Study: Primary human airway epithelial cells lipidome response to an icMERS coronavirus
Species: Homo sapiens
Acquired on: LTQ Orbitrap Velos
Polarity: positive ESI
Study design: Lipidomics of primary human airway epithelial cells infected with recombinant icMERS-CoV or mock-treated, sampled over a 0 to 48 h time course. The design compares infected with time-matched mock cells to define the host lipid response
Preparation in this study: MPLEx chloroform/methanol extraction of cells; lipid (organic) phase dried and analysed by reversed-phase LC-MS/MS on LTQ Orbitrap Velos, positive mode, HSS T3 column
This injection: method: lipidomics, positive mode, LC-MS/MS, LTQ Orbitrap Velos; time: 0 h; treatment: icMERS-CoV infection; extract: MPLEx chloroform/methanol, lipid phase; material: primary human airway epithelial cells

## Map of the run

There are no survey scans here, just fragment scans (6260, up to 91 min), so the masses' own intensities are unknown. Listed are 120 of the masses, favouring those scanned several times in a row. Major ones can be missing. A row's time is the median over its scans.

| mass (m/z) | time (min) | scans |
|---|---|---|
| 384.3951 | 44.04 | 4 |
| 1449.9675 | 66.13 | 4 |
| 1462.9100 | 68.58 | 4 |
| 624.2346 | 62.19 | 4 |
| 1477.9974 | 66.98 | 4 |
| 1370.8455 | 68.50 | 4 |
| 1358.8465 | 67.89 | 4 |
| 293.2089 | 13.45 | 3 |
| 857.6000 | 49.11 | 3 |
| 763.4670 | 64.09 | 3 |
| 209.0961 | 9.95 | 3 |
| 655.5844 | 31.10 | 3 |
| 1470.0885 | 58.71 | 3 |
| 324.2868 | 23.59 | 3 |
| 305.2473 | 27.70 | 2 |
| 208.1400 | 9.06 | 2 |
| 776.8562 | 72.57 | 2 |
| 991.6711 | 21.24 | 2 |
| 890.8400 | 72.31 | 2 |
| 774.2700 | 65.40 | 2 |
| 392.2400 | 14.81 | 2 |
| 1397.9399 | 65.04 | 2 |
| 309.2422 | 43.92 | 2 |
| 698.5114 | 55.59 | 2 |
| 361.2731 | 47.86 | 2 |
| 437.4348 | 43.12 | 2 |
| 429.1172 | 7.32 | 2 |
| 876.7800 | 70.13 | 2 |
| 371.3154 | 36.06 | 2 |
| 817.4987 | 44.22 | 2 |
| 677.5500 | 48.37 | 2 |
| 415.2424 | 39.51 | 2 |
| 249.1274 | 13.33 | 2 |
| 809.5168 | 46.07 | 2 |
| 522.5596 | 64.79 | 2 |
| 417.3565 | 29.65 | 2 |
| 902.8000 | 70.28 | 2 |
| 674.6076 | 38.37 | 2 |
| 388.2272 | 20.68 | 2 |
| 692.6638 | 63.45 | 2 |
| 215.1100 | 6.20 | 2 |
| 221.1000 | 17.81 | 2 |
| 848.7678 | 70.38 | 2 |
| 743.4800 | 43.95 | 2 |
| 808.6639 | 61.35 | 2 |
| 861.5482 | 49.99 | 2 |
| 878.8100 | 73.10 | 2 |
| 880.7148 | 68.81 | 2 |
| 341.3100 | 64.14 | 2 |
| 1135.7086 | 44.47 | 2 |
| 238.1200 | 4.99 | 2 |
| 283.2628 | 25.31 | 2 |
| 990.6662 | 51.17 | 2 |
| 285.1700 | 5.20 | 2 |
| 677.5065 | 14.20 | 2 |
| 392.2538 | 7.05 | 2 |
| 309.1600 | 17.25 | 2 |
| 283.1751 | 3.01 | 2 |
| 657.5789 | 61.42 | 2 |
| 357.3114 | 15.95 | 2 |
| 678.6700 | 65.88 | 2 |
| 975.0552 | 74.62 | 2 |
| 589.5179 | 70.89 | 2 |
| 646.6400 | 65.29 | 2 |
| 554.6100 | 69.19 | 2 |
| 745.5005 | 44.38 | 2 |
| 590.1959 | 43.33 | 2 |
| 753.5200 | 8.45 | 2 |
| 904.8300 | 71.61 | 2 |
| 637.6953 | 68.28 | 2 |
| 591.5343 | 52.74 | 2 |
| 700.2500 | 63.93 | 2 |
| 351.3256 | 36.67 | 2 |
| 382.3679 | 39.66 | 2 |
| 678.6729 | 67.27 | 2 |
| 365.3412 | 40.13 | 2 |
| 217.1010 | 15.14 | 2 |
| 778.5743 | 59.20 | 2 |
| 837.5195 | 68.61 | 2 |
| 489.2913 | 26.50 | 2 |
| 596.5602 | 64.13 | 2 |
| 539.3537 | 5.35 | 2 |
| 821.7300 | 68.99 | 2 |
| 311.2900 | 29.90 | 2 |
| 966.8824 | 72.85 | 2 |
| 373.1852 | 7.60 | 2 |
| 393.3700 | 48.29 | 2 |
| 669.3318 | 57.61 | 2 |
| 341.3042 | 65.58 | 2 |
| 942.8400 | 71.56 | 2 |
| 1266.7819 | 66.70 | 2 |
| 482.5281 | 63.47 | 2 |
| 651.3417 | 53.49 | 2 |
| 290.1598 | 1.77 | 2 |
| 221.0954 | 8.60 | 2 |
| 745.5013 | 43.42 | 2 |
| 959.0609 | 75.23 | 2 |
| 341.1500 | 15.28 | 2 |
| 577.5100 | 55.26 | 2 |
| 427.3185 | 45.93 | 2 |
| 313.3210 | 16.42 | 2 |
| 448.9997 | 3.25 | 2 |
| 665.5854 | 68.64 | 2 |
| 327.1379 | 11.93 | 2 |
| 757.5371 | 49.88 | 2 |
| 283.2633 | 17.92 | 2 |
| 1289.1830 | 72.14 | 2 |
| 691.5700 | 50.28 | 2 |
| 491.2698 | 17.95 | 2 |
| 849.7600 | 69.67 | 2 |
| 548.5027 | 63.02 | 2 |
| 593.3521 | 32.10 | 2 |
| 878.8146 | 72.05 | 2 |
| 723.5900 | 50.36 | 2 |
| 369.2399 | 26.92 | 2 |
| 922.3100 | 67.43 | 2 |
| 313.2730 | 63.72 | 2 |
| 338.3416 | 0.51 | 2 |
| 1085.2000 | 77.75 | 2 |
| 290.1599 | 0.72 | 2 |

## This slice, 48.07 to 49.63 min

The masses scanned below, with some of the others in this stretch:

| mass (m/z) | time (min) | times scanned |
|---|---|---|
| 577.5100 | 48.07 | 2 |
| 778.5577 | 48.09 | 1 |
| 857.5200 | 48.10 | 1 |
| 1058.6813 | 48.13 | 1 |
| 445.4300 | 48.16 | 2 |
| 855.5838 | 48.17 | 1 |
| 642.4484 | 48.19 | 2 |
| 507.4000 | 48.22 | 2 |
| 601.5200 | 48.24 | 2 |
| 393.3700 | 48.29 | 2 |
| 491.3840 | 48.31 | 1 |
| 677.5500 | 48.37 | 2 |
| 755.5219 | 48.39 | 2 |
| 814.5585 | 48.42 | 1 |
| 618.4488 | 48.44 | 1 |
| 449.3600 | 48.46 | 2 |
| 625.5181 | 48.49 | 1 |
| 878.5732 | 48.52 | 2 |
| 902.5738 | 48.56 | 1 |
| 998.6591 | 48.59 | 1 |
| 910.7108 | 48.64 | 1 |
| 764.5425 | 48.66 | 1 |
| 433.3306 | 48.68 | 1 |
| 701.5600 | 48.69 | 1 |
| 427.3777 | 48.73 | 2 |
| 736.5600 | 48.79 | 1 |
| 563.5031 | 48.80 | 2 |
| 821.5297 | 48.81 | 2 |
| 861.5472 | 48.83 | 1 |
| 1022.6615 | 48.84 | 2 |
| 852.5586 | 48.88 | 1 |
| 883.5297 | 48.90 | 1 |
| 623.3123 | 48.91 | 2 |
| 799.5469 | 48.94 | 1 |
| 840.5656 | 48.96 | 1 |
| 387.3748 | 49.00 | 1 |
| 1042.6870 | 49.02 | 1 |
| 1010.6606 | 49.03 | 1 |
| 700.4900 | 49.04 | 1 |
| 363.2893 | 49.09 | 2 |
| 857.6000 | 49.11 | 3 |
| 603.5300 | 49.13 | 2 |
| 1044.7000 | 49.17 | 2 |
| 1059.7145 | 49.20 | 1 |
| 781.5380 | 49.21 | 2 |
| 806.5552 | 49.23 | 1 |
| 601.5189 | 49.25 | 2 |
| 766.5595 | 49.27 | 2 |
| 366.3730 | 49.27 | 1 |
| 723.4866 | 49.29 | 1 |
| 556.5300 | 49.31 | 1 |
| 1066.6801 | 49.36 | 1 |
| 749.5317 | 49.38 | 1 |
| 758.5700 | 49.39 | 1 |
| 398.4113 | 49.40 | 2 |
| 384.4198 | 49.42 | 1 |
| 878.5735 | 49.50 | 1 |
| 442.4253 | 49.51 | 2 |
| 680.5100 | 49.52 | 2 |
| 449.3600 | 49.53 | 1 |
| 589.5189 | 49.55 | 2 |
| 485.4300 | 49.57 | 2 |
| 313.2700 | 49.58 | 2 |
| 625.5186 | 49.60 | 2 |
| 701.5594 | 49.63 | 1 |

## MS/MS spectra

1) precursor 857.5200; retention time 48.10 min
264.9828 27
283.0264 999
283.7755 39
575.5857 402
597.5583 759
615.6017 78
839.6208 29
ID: Ion formula probably C43H79NaO13P+.

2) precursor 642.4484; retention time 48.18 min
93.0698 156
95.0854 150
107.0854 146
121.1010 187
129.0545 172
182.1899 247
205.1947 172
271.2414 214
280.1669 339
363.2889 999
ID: The ion is C35H65NO7P+.
Peak formulas, by exact mass: 93.0698: C7H9+; 95.0854: C7H11+; 107.0854: C8H11+; 121.1010: C9H13+; 129.0545: C6H9O3+; 182.1899: C12H24N+; 205.1947: C15H25+; 271.2414: C20H31+; 280.1669: C12H27NO4P+; 363.2889: C23H39O3+

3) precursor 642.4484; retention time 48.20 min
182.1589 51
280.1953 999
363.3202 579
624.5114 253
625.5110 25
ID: The ion is C35H65NO7P+. Likely class: Glycerophospholipids. A better scan would help confirm this.

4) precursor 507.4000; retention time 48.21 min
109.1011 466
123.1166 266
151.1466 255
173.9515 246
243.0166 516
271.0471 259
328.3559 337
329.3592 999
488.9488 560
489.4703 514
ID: Small ions: 123.1166 C9H15+, 109.1011 C8H13+. No confident formula. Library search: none.

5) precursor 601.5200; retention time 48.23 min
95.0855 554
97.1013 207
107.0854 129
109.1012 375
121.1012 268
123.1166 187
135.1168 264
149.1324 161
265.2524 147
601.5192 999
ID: Likely formula C39H70O5 ([M+H-H2O]+, ion C39H69O4+).
Peak formulas, by exact mass: 95.0855: C7H11+; 97.1013: C7H13+; 107.0854: C8H11+; 109.1012: C8H13+; 121.1012: C9H13+; 123.1166: C9H15+; 135.1168: C10H15+; 149.1324: C11H17+; 265.2524: C18H33O+; 601.5192: C39H69O4+ (precursor)

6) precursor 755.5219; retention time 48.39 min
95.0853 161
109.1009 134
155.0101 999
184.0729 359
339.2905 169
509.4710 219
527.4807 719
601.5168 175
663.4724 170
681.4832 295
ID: Ranked ion formulas (unconfirmed): C42H76O9P+, score 0.64. The first would be C42H75O9P as [M+H]+. If C42H76O9P+: assigned product ions: 681.4832 C39H70O7P+, 663.4724 C39H68O6P+, 601.5168 C39H69O4+, 527.4807 C36H63O2+, 509.4710 C36H61O+, 339.2905 C21H39O3+, 155.0101 C3H8O5P+, 109.1009 C8H13+, 95.0853 C7H11+. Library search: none.

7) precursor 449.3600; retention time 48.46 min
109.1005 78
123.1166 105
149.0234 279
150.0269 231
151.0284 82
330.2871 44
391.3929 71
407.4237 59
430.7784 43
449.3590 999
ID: Ion formula probably C26H50NaO4+. Another ion of the same compound would help confirm this.

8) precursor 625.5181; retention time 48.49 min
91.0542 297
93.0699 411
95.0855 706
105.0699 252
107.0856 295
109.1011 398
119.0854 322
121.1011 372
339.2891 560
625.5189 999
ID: Likely formula C41H70O5 ([M+H-H2O]+, ion C41H69O4+).
Peak formulas, by exact mass: 91.0542: C7H7+; 93.0699: C7H9+; 95.0855: C7H11+; 105.0699: C8H9+; 107.0856: C8H11+; 109.1011: C8H13+; 119.0854: C9H11+; 121.1011: C9H13+; 339.2891: C21H39O3+; 625.5189: C41H69O4+ (precursor)

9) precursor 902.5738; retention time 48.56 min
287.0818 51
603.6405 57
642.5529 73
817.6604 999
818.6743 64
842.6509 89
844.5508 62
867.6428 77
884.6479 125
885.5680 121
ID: Ion formula probably C47H85NO13P+. Much of the strong signal is not assigned to this ion.

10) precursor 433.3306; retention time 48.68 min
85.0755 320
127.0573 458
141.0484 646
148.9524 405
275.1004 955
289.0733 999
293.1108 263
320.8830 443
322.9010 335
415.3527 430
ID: Small ions: 85.0755 C4H9N2+. No confident formula. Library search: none.

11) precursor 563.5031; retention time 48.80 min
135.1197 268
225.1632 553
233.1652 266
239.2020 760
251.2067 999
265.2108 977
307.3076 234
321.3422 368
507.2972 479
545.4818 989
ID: Ion formula probably C36H67O4+.

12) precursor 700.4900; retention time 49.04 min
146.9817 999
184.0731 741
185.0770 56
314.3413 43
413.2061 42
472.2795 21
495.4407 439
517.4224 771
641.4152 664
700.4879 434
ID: Level 3: C36H72NO8P | [M+Na]+ | PC 14:0_14:0 or isomer. Belongs to phosphatidylcholine.
Peak formulas, by exact mass: 146.9817: C2H5NaO4P+; 413.2061: C19H35NaO6P+; 472.2795: C22H44NNaO6P+; 641.4152: C33H63NaO8P+ (loss of C3H9N); 700.4879: C36H72NNaO8P+ (precursor)

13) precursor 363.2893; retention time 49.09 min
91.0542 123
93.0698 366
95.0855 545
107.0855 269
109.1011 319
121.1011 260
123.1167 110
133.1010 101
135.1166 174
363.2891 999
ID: Lipid MG 20:3 (C23H40O4, [M+H-H2O]+); chains and positions are not fixed.
Peak formulas, by exact mass: 91.0542: C7H7+; 93.0698: C7H9+; 95.0855: C7H11+; 107.0855: C8H11+; 109.1011: C8H13+; 121.1011: C9H13+; 123.1167: C9H15+; 133.1010: C10H13+; 135.1166: C10H15+; 363.2891: C23H39O3+ (precursor)

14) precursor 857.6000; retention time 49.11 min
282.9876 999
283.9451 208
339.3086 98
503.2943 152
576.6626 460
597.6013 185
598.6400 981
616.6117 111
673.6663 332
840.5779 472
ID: Ion formula probably C46H86N2O10P+.

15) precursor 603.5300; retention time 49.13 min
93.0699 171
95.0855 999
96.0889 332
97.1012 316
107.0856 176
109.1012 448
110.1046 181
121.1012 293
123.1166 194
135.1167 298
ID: Small ions: 135.1167 C10H15+, 123.1166 C9H15+, 121.1012 C9H13+, 109.1012 C8H13+, 107.0856 C8H11+, 97.1012 C7H13+, 95.0855 C7H11+, 93.0699 C7H9+. No confident formula. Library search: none.

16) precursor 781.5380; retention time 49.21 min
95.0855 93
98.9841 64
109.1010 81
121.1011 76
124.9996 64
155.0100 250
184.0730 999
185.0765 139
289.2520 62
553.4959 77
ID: Small ions: 121.1011 C9H13+, 109.1010 C8H13+, 95.0855 C7H11+. No confident formula. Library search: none.

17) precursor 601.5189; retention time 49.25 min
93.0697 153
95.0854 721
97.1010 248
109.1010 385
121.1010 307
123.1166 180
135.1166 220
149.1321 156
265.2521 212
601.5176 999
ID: Likely formula C39H70O5 ([M+H-H2O]+, ion C39H69O4+).
Peak formulas, by exact mass: 93.0697: C7H9+; 95.0854: C7H11+; 97.1010: C7H13+; 109.1010: C8H13+; 121.1010: C9H13+; 123.1166: C9H15+; 135.1166: C10H15+; 149.1321: C11H17+; 265.2521: C18H33O+; 601.5176: C39H69O4+ (precursor)

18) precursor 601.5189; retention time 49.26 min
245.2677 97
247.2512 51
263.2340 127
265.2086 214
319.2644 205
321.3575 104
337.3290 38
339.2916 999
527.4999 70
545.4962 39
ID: Ion formula probably C39H69O4+. A better scan would help confirm this.

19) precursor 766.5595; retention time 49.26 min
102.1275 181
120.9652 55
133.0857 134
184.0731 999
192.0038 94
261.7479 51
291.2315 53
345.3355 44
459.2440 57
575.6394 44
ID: Ion formula probably C40H81NO10P+. A better scan would help confirm this.
Peak formulas, by exact mass: 184.0731: C5H15NO4P+; 291.2315: C19H31O2+; 345.3355: C21H45O3+

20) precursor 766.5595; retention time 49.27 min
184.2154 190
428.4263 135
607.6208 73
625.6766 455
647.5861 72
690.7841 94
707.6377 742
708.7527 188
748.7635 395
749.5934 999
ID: Ion formula probably C40H81NO10P+. A better scan would help confirm this. Much of the strong signal is not assigned to this ion.

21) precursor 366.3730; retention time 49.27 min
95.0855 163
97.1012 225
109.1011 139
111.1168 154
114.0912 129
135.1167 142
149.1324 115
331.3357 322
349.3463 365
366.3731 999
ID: Likely formula C24H47NO ([M+H]+, ion C24H48NO+).
Peak formulas, by exact mass: 95.0855: C7H11+; 97.1012: C7H13+; 109.1011: C8H13+; 111.1168: C8H15+; 114.0912: C6H12NO+; 135.1167: C10H15+; 149.1324: C11H17+; 331.3357: C24H43+ (loss of H2O + NH3); 349.3463: C24H45O+ (loss of NH3); 366.3731: C24H48NO+ (precursor)

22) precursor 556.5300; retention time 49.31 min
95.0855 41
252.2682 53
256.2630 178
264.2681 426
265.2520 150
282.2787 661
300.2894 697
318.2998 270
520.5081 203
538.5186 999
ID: Likely formula C34H69NO4 ([M+H]+, ion C34H70NO4+). Likely class: Sphingolipids.
Peak formulas, by exact mass: 95.0855: C7H11+; 252.2682: C17H34N+; 256.2630: C16H34NO+; 264.2681: C18H34N+; 265.2520: C18H33O+; 282.2787: C18H36NO+; 300.2894: C18H38NO2+; 318.2998: C18H40NO3+; 520.5081: C34H66NO2+ (loss of 2 H2O); 538.5186: C34H68NO3+ (loss of H2O)

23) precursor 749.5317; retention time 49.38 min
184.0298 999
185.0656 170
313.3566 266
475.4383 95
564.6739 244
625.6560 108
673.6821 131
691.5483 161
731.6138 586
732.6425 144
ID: Ion formula probably C40H78O10P+. Another ion of the same compound would help confirm this. Much of the strong signal is not assigned to this ion.

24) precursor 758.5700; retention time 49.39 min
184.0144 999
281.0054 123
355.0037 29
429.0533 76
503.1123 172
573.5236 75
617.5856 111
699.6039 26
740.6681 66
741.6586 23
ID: A weak lead: PC 34:2, C42H80NO8P, [M+H]+.
Peak formulas, by exact mass: 184.0144: C7H7NO3P+; 573.5236: C38H69O3+ (loss of C4H12NO5P); 617.5856: C41H77O3+ (loss of CH4NO5P)

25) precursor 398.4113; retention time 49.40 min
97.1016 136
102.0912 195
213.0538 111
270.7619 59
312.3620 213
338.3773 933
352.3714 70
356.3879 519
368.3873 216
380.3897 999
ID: Small ions: 97.1016 C7H13+. No confident formula. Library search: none.

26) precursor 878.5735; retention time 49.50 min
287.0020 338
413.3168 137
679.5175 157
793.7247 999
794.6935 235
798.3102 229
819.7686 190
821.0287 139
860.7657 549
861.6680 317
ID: Ion formula probably C45H85NO13P+. Much of the strong signal is not assigned to this ion.

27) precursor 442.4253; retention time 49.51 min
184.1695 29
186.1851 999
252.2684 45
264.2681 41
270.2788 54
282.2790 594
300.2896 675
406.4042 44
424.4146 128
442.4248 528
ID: Likely the lipid Cer 27:0;O2 (C27H55NO3, [M+H]+).
Peak formulas, by exact mass: 186.1851: C11H24NO+; 252.2684: C17H34N+ (loss of C10H22O3); 270.2788: C17H36NO+ (loss of C10H20O2); 282.2790: C18H36NO+ (loss of C9H20O2); 300.2896: C18H38NO2+ (loss of C9H18O); 406.4042: C27H52NO+ (loss of 2 H2O); 424.4146: C27H54NO2+ (loss of H2O); 442.4248: C27H56NO3+ (precursor)

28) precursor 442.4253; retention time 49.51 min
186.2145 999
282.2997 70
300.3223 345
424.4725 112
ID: The ion is C27H56NO3+. A better scan would help confirm this. Much of the strong signal is not assigned to this ion.

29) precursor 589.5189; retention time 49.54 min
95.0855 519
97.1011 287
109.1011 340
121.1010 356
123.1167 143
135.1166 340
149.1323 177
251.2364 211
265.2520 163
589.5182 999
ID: Likely formula C38H70O5 ([M+H-H2O]+, ion C38H69O4+). Likely class: Glycerolipids.
Peak formulas, by exact mass: 95.0855: C7H11+; 97.1011: C7H13+; 109.1011: C8H13+; 121.1010: C9H13+; 123.1167: C9H15+; 135.1166: C10H15+; 149.1323: C11H17+; 251.2364: C17H31O+; 265.2520: C18H33O+; 589.5182: C38H69O4+ (precursor)

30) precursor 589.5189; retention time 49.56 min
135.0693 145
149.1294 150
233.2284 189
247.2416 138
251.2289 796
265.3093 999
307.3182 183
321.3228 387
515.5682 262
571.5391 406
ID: The ion is C38H69O4+. A better scan would help confirm this. Much of the strong signal is not assigned to this ion.

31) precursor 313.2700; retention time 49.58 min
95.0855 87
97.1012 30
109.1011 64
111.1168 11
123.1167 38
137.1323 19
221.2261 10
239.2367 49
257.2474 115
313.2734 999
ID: Small ions: 111.1168 C8H15+, 109.1011 C8H13+, 97.1012 C7H13+, 95.0855 C7H11+. No confident formula. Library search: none.

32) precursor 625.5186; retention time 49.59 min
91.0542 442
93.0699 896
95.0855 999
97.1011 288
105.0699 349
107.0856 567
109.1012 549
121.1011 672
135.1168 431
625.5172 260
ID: Likely formula C41H70O5 ([M+H-H2O]+, ion C41H69O4+). Likely class: Glycerolipids.
Peak formulas, by exact mass: 91.0542: C7H7+; 93.0699: C7H9+; 95.0855: C7H11+; 97.1011: C7H13+; 105.0699: C8H9+; 107.0856: C8H11+; 109.1012: C8H13+; 121.1011: C9H13+; 135.1168: C10H15+; 625.5172: C41H69O4+ (precursor)

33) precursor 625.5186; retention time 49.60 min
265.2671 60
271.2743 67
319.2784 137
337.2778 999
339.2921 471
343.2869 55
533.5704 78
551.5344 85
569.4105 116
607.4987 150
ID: Ion formula probably C41H69O4+. A better scan would help confirm this. Much of the strong signal is not assigned to this ion.

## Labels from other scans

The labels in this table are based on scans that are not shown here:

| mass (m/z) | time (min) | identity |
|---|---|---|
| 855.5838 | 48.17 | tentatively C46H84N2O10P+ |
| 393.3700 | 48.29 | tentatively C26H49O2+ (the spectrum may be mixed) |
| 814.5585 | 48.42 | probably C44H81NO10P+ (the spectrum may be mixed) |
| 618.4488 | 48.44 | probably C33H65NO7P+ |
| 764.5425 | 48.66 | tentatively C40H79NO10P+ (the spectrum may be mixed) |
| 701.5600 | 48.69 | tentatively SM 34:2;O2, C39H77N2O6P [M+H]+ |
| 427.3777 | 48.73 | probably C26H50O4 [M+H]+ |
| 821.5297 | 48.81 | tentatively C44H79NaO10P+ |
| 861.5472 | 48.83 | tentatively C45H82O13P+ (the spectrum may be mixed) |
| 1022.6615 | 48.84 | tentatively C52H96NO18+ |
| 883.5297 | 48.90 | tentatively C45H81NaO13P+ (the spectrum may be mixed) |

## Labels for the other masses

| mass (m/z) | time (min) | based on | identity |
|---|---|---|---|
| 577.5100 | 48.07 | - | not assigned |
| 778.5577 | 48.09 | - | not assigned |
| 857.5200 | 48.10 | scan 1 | tentatively C43H79NaO13P+ |
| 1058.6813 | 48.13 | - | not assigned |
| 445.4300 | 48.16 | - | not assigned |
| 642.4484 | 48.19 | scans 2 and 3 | C35H65NO7P+ |
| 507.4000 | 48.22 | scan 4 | not assigned |
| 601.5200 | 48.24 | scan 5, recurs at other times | probably C39H70O5 [M+H-H2O]+ (perhaps background, or a peak's tail) |
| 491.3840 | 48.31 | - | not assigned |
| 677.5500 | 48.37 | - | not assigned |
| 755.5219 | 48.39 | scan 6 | not assigned |
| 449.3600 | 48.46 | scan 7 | tentatively C26H50NaO4+ |
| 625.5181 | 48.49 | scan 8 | probably C41H70O5 [M+H-H2O]+ |
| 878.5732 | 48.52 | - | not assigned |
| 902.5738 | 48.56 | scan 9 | tentatively C47H85NO13P+ (the spectrum may be mixed) |
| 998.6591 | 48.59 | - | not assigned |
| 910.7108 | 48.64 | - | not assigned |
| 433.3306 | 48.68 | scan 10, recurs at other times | not assigned (perhaps background, or a peak's tail) |
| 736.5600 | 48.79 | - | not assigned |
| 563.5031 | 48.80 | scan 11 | tentatively C36H67O4+ |
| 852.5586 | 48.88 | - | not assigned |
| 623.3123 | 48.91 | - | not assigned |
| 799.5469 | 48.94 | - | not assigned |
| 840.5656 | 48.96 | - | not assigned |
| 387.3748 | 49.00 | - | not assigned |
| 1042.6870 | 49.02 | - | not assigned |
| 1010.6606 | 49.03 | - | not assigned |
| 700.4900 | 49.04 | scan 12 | tentatively PC 14:0_14:0 or an isomer, C36H72NO8P [M+Na]+ |
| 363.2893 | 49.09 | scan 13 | MG 20:3, C23H40O4 [M+H-H2O]+ |
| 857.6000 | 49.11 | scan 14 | tentatively C46H86N2O10P+ |
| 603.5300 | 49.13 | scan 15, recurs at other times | not assigned (perhaps background, or a peak's tail) |
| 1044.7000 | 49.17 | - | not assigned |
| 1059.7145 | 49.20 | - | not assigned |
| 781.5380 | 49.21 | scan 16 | not assigned |
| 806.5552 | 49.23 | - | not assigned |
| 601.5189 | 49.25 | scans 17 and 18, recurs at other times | probably C39H70O5 [M+H-H2O]+ (perhaps background, or a peak's tail) |
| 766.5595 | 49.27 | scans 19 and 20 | tentatively C40H81NO10P+ |
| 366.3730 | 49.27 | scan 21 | probably C24H47NO [M+H]+ |
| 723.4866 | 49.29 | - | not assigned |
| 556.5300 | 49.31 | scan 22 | probably C34H69NO4 [M+H]+ |
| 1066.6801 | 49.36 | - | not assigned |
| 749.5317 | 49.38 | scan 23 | tentatively C40H78O10P+ (the spectrum may be mixed) |
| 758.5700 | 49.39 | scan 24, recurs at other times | tentatively PC 34:2, C42H80NO8P [M+H]+ (perhaps background, or a peak's tail) |
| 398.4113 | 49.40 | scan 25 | not assigned |
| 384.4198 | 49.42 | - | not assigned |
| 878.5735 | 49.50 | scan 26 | tentatively C45H85NO13P+ (the spectrum may be mixed) |
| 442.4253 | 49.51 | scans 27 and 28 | likely Cer 27:0;O2, C27H55NO3 [M+H]+ |
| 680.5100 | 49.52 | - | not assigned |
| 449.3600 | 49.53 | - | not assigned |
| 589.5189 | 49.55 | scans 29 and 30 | probably C38H70O5 [M+H-H2O]+ |
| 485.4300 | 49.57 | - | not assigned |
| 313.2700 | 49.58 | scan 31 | not assigned |
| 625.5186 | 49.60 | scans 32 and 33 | probably C41H70O5 [M+H-H2O]+ |
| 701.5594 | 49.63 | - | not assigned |